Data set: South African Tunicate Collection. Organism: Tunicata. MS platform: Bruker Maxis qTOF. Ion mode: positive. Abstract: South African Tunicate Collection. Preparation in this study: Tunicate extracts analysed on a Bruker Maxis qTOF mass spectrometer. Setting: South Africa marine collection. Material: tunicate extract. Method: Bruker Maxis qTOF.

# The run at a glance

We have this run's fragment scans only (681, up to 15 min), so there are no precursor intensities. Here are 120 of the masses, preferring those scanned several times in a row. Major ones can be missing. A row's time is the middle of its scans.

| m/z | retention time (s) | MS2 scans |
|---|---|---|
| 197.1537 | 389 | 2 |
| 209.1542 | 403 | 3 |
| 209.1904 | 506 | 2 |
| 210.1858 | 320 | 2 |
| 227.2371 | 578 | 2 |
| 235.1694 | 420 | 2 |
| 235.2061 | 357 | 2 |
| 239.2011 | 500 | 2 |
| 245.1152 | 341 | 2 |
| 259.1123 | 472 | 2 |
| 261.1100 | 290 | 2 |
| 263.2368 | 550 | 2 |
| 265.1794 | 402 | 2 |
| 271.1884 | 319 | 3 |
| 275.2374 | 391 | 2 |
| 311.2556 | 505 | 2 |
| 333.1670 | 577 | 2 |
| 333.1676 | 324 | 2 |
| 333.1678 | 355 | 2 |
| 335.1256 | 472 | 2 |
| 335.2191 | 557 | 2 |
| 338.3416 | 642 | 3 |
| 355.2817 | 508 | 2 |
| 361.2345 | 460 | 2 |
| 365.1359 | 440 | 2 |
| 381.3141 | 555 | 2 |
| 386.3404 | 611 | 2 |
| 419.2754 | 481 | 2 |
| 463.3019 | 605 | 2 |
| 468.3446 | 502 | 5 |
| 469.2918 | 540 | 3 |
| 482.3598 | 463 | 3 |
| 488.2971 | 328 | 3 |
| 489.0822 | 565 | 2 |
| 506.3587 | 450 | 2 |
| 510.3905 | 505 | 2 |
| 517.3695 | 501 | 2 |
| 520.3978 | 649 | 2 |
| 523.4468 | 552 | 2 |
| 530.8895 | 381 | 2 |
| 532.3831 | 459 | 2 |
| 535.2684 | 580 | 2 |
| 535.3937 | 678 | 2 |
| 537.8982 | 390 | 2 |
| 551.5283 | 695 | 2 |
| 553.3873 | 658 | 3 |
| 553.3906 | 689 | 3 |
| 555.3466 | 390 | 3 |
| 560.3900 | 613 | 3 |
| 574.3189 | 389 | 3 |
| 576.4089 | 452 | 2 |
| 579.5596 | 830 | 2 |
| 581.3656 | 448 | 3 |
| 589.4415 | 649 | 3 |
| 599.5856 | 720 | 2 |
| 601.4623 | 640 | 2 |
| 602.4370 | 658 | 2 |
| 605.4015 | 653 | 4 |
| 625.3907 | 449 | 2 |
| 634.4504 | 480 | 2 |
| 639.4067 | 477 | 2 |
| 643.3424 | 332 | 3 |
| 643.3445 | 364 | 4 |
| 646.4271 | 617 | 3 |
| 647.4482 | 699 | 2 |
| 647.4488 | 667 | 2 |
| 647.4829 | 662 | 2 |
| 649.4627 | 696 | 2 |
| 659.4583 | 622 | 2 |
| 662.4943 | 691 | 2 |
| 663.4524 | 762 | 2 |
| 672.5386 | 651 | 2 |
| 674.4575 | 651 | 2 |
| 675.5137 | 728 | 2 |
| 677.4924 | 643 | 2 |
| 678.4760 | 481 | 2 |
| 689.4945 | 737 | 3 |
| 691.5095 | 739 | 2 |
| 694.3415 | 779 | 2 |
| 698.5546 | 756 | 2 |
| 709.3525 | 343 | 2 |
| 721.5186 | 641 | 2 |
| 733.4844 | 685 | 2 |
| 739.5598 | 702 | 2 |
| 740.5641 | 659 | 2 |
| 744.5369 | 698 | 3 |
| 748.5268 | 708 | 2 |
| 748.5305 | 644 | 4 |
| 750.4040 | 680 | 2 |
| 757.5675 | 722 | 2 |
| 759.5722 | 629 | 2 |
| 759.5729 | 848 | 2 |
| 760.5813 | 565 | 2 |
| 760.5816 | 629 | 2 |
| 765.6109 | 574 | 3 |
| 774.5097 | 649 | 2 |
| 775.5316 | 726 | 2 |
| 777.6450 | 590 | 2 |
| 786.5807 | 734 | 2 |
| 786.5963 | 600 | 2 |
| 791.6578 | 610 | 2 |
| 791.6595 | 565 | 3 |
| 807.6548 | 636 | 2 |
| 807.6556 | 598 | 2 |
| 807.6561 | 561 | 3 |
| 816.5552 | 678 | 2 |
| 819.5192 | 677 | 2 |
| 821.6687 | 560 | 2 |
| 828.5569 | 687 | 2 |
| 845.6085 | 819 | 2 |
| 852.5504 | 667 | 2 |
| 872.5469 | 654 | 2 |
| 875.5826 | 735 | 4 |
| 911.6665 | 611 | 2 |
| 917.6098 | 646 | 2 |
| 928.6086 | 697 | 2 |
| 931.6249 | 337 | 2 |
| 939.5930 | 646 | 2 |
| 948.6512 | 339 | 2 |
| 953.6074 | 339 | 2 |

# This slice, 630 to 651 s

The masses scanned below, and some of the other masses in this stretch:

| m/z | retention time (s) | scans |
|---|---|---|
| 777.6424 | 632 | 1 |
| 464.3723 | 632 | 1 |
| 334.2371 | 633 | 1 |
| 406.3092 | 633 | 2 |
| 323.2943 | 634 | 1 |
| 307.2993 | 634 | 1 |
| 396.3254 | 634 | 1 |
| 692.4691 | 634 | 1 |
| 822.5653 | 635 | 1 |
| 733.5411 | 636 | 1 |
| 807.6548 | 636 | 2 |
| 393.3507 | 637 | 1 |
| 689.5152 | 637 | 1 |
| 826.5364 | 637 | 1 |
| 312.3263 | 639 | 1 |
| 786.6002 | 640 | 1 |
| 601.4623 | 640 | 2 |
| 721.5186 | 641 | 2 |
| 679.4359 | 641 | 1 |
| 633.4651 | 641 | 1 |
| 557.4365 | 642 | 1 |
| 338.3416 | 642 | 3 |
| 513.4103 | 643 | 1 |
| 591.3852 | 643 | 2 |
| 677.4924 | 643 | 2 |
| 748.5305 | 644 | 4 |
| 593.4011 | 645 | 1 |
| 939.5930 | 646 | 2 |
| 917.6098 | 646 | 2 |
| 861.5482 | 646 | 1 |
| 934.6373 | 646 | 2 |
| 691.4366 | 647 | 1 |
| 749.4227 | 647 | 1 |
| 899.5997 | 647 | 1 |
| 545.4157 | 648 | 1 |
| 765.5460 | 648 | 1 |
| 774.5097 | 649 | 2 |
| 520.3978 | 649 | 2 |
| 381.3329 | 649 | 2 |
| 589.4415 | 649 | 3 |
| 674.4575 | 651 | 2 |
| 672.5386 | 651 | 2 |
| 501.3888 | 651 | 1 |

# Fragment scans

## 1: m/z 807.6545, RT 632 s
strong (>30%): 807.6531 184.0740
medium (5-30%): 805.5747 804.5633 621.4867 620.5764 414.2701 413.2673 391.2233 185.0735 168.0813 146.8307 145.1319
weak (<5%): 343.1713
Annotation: Ion C44H92N2O8P+, likely [M+NH4]+ of C44H88NO8P; structure open. Likely class: Glycerophospholipids.
Peak formulas, by exact mass: 168.0813 C12H10N+ | 184.0740 C5H15NO4P+ | 620.5764 C36H79NO4P+ loss of C8H13NO4 | 621.4867 C34H70O7P+ loss of C10H22N2O | 807.6531 C44H92N2O8P+ precursor

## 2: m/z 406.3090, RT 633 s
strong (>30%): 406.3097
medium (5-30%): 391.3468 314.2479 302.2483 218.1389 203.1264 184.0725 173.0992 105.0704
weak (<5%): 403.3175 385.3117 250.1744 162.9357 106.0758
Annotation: By mass alone: 105.0704 C8H9+. Formula candidates: C21H45NO4P+ 0.38.

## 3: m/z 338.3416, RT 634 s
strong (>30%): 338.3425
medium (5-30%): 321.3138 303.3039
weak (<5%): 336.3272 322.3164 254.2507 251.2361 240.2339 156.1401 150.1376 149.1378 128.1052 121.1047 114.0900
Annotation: Ion C22H44NO+, likely [M+H]+ of C22H43NO; structure open.
Peak formulas, by exact mass: 240.2339 C15H30NO+ loss of C7H14 | 251.2361 C17H31O+ loss of C5H13N | 303.3039 C22H39+ loss of H2O + NH3 | 321.3138 C22H41O+ loss of NH3 | 338.3425 C22H44NO+ precursor

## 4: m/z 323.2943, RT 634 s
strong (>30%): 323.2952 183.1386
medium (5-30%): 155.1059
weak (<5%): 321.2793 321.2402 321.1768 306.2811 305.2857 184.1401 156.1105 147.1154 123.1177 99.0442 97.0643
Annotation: Ion C21H39O2+, likely [M+H]+ of C21H38O2; structure open.
Peak formulas, by exact mass: 97.0643 C6H9O+ | 99.0442 C5H7O2+ | 123.1177 C9H15+ | 155.1059 C9H15O2+ loss of C12H24 | 183.1386 C11H19O2+ loss of C10H20 | 305.2857 C21H37O+ loss of H2O | 323.2952 C21H39O2+ precursor

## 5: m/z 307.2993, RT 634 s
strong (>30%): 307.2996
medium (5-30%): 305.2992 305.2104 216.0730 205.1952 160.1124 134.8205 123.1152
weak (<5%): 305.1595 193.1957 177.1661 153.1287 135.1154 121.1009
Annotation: By mass alone: 153.1287 C10H17O+.

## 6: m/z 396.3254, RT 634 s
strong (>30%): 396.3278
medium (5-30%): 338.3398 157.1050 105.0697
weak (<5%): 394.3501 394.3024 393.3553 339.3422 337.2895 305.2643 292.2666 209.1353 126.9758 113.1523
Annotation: Neutral losses: C3H9NO2 to 305.2643. By mass alone: 105.0697 C8H9+.

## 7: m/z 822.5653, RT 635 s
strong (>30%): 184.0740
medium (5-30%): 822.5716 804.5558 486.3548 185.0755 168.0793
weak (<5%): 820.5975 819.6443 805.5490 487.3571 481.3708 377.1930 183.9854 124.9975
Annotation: Likely the lipid PC 38:6;O (C46H80NO9P, [M+H]+).
Peak formulas, by exact mass: 168.0793 C5H15NO3P+ | 184.0740 C5H15NO4P+ | 804.5558 C46H79NO8P+ loss of H2O | 822.5716 C46H81NO9P+ precursor

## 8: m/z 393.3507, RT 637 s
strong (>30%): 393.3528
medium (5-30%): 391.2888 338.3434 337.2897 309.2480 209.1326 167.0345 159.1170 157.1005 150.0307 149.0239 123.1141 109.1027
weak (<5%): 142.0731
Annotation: Neutral losses: C4H8 to 337.2897. By mass alone: 159.1170 C12H15+, 109.1027 C8H13+.

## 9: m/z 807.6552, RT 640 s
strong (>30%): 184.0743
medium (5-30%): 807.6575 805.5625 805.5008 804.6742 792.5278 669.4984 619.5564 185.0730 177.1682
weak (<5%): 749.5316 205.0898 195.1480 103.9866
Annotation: Ion formula probably C44H92N2O8P+.
Peak formulas, by exact mass: 184.0743 C5H15NO4P+ | 195.1480 C11H19N2O+ | 807.6575 C44H92N2O8P+ precursor

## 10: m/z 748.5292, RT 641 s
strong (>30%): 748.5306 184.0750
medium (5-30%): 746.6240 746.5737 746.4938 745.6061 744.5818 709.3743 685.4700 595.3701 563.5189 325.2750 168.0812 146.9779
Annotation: Ion formula probably C43H75NO7P+.

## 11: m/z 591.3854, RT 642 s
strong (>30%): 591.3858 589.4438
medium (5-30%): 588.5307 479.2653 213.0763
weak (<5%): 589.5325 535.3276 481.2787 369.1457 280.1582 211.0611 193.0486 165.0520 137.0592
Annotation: Ion formula probably C32H56NaO8+. A better scan would help confirm this.

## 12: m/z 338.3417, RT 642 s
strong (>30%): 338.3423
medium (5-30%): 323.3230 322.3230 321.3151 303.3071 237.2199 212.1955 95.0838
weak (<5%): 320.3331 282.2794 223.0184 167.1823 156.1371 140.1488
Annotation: The ion is C22H44NO+.

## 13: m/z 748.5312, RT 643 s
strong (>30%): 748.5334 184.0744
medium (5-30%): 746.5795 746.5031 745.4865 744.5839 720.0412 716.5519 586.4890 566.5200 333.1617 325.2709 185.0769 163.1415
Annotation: Ion formula probably C43H75NO7P+. A better scan would help confirm this.
Peak formulas, by exact mass: 184.0744 C5H15NO4P+ | 748.5334 C43H75NO7P+ precursor

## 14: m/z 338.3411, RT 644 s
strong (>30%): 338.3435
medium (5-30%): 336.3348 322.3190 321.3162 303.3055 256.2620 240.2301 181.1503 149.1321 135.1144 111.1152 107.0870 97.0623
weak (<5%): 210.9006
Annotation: Likely the lipid FA 22:1 amide (C22H43NO, [M+H]+).

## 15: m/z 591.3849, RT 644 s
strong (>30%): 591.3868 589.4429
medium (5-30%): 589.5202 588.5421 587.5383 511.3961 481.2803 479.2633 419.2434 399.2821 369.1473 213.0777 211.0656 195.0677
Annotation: Ion formula probably C32H56NaO8+. A better scan would help confirm this.

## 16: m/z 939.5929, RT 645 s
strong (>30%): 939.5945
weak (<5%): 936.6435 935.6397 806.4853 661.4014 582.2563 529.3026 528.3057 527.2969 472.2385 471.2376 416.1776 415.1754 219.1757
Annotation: Ion formula probably C56H84NaO10+.
Peak formulas, by exact mass: 219.1757 C15H23O+ | 527.2969 C29H44NaO7+ | 661.4014 C37H57O10+ | 939.5945 C56H84NaO10+ precursor

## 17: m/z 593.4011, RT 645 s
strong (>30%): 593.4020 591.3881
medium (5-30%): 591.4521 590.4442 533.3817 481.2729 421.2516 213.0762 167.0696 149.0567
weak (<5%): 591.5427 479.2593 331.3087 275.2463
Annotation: Ion formula probably C32H58NaO8+. A better scan would help confirm this.

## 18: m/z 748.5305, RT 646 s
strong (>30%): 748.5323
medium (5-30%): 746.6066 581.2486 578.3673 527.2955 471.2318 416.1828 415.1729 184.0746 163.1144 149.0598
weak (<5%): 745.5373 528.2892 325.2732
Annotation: Ion formula probably C43H75NO7P+. A better scan would help confirm this.

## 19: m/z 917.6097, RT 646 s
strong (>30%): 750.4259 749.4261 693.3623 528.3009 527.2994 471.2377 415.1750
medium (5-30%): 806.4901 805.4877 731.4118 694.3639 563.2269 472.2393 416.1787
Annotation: [M+H]+ of C56H84O10; best candidate, uncertain: CC(C)(C)c1cc(CCC(=O)OCC(CO)(COC(=O)CCc2cc(C(C)(C)C)c(O)c(C(C)(C)C)c2)COC(=O)CCc2cc(C(C)(C)C)c(O)c(C(C)(C)C)c2)cc(C(C)(C)C)c1O.
Peak formulas, by exact mass: 415.1750 C23H27O7+ | 471.2377 C27H35O7+ | 527.2994 C31H43O7+ | 563.2269 C32H35O9+ | 693.3623 C40H53O10+ | 731.4118 C44H59O9+ loss of C12H26O | 749.4261 C44H61O10+ loss of C12H24 | 805.4877 C48H69O10+ loss of C8H16
Possible structures for C56H84O10 [M+H]+ (probability): CC(C)(C)c1cc(CCC(=O)OCC(CO)(COC(=O)CCc2cc(C(C)(C)C)c(O)c(C(C)(C)C)c2)COC(=O)CCc2cc(C(C)(C)C)c(O)c(C(C)(C)C)c2)cc(C(C)(C)C)c1O 66% | something else 34%

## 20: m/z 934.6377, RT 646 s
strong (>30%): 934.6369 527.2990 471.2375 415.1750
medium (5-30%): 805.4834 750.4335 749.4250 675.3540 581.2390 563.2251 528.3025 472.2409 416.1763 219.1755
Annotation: Appears at about the same time as scan 19, and together they fit one molecule, C56H84O10, as [M+H]+ there and [M+NH4]+ here. Tentatively CC(C)(C)c1cc(CCC(=O)OCC(CO)(COC(=O)CCc2cc(C(C)(C)C)c(O)c(C(C)(C)C)c2)COC(=O)CCc2cc(C(C)(C)C)c(O)c(C(C)(C)C)c2)cc(C(C)(C)C)c1O or a related isomer (C56H84O10, [M+NH4]+). Another ion of the same compound would help confirm this.
Peak formulas, by exact mass: 219.1755 C15H23O+ | 415.1750 C23H27O7+ | 471.2375 C27H35O7+ | 527.2990 C31H43O7+ | 581.2390 C32H37O10+ | 749.4250 C44H61O10+ loss of C12H27N | 805.4834 C48H69O10+ loss of C8H19N | 934.6369 C56H88NO10+ precursor

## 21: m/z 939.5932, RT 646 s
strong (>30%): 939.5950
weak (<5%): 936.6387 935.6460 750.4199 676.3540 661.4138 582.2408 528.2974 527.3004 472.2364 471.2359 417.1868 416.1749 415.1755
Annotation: Elutes with scan 19, and the two masses fit one molecule, C56H84O10, as [M+H]+ there and [M+Na]+ here. So this ion is probably C56H84NaO10+.

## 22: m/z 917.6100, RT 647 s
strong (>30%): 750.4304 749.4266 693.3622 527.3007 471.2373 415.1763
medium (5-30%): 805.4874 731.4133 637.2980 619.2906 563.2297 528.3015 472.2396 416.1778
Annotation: [M+H]+ of C56H84O10; best candidate, uncertain: CC(C)(C)c1cc(CCC(=O)OCC(CO)(COC(=O)CCc2cc(C(C)(C)C)c(O)c(C(C)(C)C)c2)COC(=O)CCc2cc(C(C)(C)C)c(O)c(C(C)(C)C)c2)cc(C(C)(C)C)c1O.
Peak formulas, by exact mass: 415.1763 C23H27O7+ | 471.2373 C27H35O7+ | 527.3007 C31H43O7+ | 563.2297 C32H35O9+ | 619.2906 C36H43O9+ | 637.2980 C36H45O10+ | 693.3622 C40H53O10+ | 731.4133 C44H59O9+ loss of C12H26O | 749.4266 C44H61O10+ loss of C12H24 | 805.4874 C48H69O10+ loss of C8H16
Possible structures for C56H84O10 [M+H]+ (probability): CC(C)(C)c1cc(CCC(=O)OCC(CO)(COC(=O)CCc2cc(C(C)(C)C)c(O)c(C(C)(C)C)c2)COC(=O)CCc2cc(C(C)(C)C)c(O)c(C(C)(C)C)c2)cc(C(C)(C)C)c1O 66% | something else 34%

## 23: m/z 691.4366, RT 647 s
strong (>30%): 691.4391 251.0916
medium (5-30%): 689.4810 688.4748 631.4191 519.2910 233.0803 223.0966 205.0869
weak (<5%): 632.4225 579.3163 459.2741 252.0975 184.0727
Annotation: Ion formula probably C37H64NaO10+.
Peak formulas, by exact mass: 205.0869 C12H13O3+ | 223.0966 C12H15O4+ | 459.2741 C25H40NaO6+ | 519.2910 C27H44NaO8+ loss of C10H20O2 | 579.3163 C29H48NaO10+ loss of C8H16 | 631.4191 C35H60NaO8+ loss of C2H4O2 | 691.4391 C37H64NaO10+ precursor

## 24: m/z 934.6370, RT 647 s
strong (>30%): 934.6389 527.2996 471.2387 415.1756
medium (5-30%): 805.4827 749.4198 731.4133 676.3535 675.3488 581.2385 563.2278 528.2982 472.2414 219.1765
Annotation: Comes out with scan 19, and together they fit one molecule, C56H84O10, as [M+H]+ there and [M+NH4]+ here. Tentatively CC(C)(C)c1cc(CCC(=O)OCC(CO)(COC(=O)CCc2cc(C(C)(C)C)c(O)c(C(C)(C)C)c2)COC(=O)CCc2cc(C(C)(C)C)c(O)c(C(C)(C)C)c2)cc(C(C)(C)C)c1O or a related isomer (C56H84O10, [M+NH4]+). Another ion of the same compound would help confirm this.
Peak formulas, by exact mass: 219.1765 C15H23O+ | 415.1756 C23H27O7+ | 471.2387 C27H35O7+ | 527.2996 C31H43O7+ | 528.2982 C30H42NO7+ | 581.2385 C32H37O10+ | 934.6389 C56H88NO10+ precursor

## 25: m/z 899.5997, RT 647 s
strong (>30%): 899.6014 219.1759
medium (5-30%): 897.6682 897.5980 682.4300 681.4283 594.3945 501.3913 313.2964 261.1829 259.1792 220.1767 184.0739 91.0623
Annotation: Ion formula probably C56H83O9+. Another ion of the same compound would help confirm this.
Peak formulas, by exact mass: 219.1759 C15H23O+ | 501.3913 C32H53O4+

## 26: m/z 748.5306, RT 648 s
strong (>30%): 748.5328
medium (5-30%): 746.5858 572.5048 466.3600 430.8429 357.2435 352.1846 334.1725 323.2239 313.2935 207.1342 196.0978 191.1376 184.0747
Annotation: Ion formula probably C43H75NO7P+. A better scan would help confirm this.
Peak formulas, by exact mass: 196.0978 C10H14NO3+ | 323.2239 C19H31O4+ | 572.5048 C37H66NO3+ loss of C6H9O4P | 748.5328 C43H75NO7P+ precursor

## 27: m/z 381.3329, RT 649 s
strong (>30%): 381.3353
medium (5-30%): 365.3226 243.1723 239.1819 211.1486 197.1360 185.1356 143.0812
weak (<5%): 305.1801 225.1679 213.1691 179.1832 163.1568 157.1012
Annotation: By mass alone: 163.1568 C6H19N4O+, 157.1012 C12H13+.

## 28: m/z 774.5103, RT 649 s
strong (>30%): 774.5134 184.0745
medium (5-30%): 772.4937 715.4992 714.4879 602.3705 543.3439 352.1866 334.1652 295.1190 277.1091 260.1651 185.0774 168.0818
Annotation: PC 36:8, C44H72NO8P, [M+H]+; phosphatidylcholine by its class-specific fragments.
Peak formulas, by exact mass: 168.0818 C12H10N+ | 260.1651 C16H22NO2+ | 277.1091 C15H17O5+ | 352.1866 C15H31NO6P+ | 543.3439 C29H52O7P+ | 714.4879 C42H69NO6P+ loss of C2H4O2 | 774.5134 C44H73NO8P+ precursor

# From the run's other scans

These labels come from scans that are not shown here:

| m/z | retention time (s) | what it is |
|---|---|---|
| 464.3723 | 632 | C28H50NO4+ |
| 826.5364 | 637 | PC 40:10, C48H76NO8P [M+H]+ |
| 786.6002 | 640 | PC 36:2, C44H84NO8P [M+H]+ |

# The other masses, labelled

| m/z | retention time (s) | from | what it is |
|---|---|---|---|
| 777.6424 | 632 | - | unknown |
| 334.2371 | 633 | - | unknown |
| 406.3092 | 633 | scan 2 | unknown |
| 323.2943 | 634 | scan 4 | probably C21H38O2 [M+H]+ |
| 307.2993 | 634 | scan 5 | unknown |
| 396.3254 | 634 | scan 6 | unknown |
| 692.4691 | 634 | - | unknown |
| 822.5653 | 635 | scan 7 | likely PC 38:6;O, C46H80NO9P [M+H]+ |
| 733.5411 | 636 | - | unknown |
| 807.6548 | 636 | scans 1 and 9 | probably C44H88NO8P [M+NH4]+ |
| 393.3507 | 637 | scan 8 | unknown |
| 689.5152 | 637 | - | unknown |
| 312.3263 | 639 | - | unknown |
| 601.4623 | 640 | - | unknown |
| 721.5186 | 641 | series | likely an ethoxylated polymer, in a series with steps of C2H4O |
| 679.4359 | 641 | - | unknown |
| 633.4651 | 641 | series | likely an ethoxylated polymer, in a series with steps of C2H4O |
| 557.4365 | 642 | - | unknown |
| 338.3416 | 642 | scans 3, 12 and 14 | likely FA 22:1 amide, C22H43NO [M+H]+, usually a lab contaminant |
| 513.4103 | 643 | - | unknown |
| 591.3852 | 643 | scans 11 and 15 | tentatively C32H56NaO8+ |
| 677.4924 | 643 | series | likely an ethoxylated polymer, in a series with steps of C2H4O |
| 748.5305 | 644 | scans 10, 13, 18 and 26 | tentatively C43H75NO7P+ |
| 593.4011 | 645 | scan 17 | tentatively C32H58NaO8+ |
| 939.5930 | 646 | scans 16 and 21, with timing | probably [M+Na]+ of the molecule that gives 917.6098 (C56H84O10), usually a lab contaminant |
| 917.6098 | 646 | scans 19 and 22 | tentatively CC(C)(C)c1cc(CCC(=O)OCC(CO)(COC(=O)CCc2cc(C(C)(C)C)c(O)c(C(C)(C)C)c2)COC(=O)CCc2cc(C(C)(C)C)c(O)c(C(C)(C)C)c2)cc(C(C)(C)C)c1O, C56H84O10 [M+H]+, usually a lab contaminant |
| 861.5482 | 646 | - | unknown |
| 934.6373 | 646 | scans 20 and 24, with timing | probably [M+NH4]+ of the molecule that gives 917.6098 (C56H84O10), usually a lab contaminant |
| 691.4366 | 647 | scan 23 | tentatively C37H64NaO10+ |
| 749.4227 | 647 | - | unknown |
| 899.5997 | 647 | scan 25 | tentatively C56H83O9+ |
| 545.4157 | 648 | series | likely an ethoxylated polymer, in a series with steps of C2H4O |
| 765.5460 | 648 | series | likely an ethoxylated polymer, in a series with steps of C2H4O |
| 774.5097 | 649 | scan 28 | PC 36:8, C44H72NO8P [M+H]+ |
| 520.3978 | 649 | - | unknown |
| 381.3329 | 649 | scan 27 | unknown |
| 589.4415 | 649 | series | likely an ethoxylated polymer, in a series with steps of C2H4O |
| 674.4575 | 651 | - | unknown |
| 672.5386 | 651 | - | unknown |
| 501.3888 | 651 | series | likely an ethoxylated polymer, in a series with steps of C2H4O |

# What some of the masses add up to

- At 646 s, 3 masses probably come from one molecule, tentatively CC(C)(C)c1cc(CCC(=O)OCC(CO)(COC(=O)CCc2cc(C(C)(C)C)c(O)c(C(C)(C)C)c2)COC(=O)CCc2cc(C(C)(C)C)c(O)c(C(C)(C)C)c2)cc(C(C)(C)C)c1O (C56H84O10), usually a lab contaminant: 917.6098 [M+H]+, 939.5930 [M+Na]+ and 934.6373 [M+NH4]+.